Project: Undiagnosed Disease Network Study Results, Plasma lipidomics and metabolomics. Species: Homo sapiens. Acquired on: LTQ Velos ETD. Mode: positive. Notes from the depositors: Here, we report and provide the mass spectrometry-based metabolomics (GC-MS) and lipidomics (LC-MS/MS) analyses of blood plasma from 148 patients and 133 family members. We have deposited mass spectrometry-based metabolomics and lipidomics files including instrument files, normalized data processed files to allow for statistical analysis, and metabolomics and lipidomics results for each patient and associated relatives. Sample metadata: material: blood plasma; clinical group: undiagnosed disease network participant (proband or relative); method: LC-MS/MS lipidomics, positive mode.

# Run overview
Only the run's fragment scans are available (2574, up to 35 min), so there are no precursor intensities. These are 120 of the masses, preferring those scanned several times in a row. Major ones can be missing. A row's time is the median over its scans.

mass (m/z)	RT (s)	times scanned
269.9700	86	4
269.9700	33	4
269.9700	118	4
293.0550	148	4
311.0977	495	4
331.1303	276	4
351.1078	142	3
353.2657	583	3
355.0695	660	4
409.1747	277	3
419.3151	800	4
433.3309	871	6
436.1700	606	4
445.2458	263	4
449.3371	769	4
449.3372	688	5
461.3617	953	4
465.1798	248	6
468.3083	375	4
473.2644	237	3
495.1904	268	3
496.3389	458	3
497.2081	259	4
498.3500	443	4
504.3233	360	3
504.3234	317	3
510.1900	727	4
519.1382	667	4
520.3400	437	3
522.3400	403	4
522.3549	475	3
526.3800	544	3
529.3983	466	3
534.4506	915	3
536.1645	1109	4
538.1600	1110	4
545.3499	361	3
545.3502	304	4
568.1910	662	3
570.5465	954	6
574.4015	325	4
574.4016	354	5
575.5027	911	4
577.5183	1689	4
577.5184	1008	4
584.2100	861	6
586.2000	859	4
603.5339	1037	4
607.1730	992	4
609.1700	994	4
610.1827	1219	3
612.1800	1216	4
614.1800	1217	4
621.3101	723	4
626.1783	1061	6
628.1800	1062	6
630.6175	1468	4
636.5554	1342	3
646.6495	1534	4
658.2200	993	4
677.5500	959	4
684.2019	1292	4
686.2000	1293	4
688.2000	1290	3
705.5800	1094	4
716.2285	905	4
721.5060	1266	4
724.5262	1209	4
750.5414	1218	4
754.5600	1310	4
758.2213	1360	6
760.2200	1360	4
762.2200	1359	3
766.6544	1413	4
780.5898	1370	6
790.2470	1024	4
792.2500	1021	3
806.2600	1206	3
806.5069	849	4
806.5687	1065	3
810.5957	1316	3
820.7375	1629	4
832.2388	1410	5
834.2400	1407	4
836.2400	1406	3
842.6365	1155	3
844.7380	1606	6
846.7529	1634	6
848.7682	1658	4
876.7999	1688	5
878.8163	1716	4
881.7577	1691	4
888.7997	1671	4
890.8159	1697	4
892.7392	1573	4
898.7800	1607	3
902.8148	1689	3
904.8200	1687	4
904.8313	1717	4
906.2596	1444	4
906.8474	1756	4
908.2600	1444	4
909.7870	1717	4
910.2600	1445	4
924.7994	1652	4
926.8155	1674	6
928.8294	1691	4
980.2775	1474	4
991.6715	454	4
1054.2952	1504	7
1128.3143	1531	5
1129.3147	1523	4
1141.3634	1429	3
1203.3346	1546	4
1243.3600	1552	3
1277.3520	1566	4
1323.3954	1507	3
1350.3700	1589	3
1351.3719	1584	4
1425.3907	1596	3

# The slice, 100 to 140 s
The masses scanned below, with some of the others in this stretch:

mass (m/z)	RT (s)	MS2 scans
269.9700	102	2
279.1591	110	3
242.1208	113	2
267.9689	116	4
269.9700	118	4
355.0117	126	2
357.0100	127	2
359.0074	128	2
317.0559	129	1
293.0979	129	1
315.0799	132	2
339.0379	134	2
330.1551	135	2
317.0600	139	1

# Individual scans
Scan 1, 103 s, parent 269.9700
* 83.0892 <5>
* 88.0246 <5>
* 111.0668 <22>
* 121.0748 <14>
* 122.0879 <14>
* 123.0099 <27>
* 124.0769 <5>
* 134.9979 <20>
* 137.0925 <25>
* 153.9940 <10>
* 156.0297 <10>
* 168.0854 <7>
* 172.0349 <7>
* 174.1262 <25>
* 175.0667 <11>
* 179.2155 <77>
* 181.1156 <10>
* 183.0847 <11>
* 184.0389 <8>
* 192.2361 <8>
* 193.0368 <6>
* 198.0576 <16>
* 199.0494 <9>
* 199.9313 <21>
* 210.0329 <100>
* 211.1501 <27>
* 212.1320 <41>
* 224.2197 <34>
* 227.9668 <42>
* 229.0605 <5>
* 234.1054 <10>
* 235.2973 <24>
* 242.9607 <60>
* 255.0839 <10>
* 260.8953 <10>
Reads as inorganic or metal-containing ion. A better scan would help confirm this. (p = 0.78)

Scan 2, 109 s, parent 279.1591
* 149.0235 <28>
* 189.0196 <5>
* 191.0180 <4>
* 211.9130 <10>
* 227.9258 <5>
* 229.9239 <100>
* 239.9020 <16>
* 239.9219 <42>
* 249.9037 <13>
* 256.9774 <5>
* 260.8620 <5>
Tentative composition C16H23O4+. Some main peaks are unassigned, so the spectrum may be mixed.

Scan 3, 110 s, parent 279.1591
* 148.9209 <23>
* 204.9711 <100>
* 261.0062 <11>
Tentative composition C16H23O4+. A better scan would help confirm this. Some main peaks are unassigned, so the spectrum may be mixed.

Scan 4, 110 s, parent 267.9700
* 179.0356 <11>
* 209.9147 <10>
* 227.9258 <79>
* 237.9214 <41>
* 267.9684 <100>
Reads as inorganic or metal-containing ion. (p = 0.80)

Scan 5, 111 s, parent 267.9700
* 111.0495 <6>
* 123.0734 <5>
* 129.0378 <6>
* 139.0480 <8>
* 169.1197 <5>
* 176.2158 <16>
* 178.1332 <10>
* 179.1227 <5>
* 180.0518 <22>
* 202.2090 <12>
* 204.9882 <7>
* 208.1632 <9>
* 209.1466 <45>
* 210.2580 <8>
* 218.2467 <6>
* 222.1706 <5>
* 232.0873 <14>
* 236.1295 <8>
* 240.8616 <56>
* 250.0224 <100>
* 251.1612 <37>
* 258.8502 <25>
Reads as inorganic or metal-containing ion. A better scan would help confirm this. (p = 0.78)

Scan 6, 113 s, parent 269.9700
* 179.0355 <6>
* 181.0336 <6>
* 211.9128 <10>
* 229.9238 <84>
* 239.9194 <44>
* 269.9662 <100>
Reads as inorganic or metal-containing ion. (p = 0.80)

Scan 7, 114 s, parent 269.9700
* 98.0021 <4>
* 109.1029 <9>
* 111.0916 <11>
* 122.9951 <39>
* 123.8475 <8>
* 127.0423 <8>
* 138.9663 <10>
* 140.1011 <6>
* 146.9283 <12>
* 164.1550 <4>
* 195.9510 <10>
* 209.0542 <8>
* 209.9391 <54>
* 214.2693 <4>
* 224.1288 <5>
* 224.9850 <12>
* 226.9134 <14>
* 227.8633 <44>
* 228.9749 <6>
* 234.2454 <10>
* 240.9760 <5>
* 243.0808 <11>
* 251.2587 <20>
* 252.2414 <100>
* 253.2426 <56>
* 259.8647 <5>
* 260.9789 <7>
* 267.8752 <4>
Reads as inorganic or metal-containing ion. A better scan would help confirm this. (p = 0.78)

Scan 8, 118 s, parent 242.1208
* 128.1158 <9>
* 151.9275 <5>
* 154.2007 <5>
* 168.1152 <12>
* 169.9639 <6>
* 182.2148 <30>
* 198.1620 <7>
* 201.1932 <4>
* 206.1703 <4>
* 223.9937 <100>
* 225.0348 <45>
Tentative composition C12H20NO2S+. A better scan would help confirm this. Some main peaks are unassigned, so the spectrum may be mixed.

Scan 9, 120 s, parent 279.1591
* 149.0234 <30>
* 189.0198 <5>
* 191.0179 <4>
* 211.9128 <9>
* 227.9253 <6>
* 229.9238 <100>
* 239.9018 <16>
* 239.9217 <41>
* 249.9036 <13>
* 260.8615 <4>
Tentative composition C16H23O4+. Some main peaks are unassigned, so the spectrum may be mixed.

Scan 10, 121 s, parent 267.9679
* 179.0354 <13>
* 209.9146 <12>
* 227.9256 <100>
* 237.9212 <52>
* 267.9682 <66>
Reads as inorganic or metal-containing ion. (p = 0.80)

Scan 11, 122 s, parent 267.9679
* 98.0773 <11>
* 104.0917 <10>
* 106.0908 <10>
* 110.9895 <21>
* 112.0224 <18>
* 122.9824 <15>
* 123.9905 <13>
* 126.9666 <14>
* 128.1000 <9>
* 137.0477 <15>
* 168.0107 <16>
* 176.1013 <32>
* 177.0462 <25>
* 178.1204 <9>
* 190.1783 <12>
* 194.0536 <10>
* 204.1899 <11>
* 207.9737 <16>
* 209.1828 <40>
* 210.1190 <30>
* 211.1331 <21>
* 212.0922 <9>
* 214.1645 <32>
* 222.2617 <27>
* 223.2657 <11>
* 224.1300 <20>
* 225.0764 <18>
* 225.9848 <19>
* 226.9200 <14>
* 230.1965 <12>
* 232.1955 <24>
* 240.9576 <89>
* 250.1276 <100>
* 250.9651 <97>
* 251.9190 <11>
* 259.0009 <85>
Reads as inorganic or metal-containing ion. A better scan would help confirm this. (p = 0.78)

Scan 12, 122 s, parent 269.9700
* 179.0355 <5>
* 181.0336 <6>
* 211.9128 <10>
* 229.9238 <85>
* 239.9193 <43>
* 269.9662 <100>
Reads as inorganic or metal-containing ion. (p = 0.80)

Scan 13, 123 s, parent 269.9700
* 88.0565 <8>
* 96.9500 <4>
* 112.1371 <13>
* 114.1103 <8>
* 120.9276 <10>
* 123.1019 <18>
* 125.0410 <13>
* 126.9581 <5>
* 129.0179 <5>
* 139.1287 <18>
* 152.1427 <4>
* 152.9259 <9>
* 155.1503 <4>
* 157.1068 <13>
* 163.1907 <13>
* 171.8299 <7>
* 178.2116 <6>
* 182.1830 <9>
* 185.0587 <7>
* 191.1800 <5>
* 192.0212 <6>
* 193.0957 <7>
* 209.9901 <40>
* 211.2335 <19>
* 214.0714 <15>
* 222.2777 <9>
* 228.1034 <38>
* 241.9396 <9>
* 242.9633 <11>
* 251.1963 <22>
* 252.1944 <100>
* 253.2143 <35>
Reads as inorganic or metal-containing ion. A better scan would help confirm this. (p = 0.78)

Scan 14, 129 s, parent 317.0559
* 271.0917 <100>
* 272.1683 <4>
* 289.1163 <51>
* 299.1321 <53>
Tentative composition C16H11ClN4Na+. Some main peaks are unassigned, so the spectrum may be mixed.

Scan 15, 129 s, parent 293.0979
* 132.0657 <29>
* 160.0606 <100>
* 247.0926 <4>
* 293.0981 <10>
C10H16N2O8, seen as [M+H]+; assigned to EDTA, O=C(O)CN(CCN(CC(=O)O)CC(=O)O)CC(=O)O. (p = 0.94). Likely class: Carboxylic acids and derivatives.
Peaks: 293.0981: C10H17N2O8+ (precursor); 247.0926: C9H15N2O6+ (loss of CH2O2); 160.0606: C6H10NO4+ (piece *CCN(CC(=O)O)CC(=O)O); 132.0657: C5H10NO3+ (loss of C5H7NO5)
Chance of each structure for C10H16N2O8 [M+H]+: EDTA, O=C(O)CN(CCN(CC(=O)O)CC(=O)O)CC(=O)O (0.94); none of these (0.06)

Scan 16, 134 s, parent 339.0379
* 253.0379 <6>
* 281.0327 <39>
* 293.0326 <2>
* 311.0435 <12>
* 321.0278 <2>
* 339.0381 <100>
Reads as metal adduct ion. (p = 0.63)

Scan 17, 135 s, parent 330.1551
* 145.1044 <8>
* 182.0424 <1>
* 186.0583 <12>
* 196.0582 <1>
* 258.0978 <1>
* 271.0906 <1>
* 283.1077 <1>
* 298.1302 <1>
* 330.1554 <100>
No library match. Candidate ion formulas, none certain: C16H28NO2S2+ 0.83. The first would be C16H27NO2S2 as [M+H]+. Assuming C16H28NO2S2+: fragment formulas: 298.1302 C15H24NOS2+, 258.0978 C12H20NOS2+, 186.0583 C8H12NO2S+, 145.1044 C8H17S+.

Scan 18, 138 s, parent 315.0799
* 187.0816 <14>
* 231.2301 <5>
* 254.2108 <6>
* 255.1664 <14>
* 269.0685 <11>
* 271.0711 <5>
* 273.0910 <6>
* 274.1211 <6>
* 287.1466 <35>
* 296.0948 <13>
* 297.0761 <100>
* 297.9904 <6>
Comes out with scan 15, and together they fit one molecule, C10H16N2O8, as [M+H]+ there and [M+Na]+ here. That would make the ion C10H16N2NaO8+.

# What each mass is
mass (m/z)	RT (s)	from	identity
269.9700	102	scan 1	probably an inorganic or metal-containing ion
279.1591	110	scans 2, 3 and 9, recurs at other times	tentatively C16H23O4+ (the spectrum may be mixed) (perhaps background, or a peak's tail)
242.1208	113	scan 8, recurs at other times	tentatively C12H20NO2S+ (the spectrum may be mixed) (perhaps background, or a peak's tail)
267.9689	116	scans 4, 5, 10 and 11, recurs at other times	probably an inorganic or metal-containing ion (perhaps background, or a peak's tail)
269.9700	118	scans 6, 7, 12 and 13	probably an inorganic or metal-containing ion
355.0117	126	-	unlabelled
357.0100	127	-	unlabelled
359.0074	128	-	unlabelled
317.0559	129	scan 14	tentatively C16H11ClN4Na+ (the spectrum may be mixed)
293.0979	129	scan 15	EDTA, C10H16N2O8 [M+H]+, usually a lab contaminant
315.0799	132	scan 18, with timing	probably [M+Na]+ of the molecule that gives 293.0979 (EDTA), usually a lab contaminant
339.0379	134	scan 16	probably a metal adduct ion
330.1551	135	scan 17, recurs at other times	unlabelled (perhaps background, or a peak's tail)
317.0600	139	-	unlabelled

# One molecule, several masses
- At 129 s, 2 masses probably come from one molecule, EDTA (C10H16N2O8), usually a lab contaminant: 293.0979 [M+H]+ and 315.0799 [M+Na]+.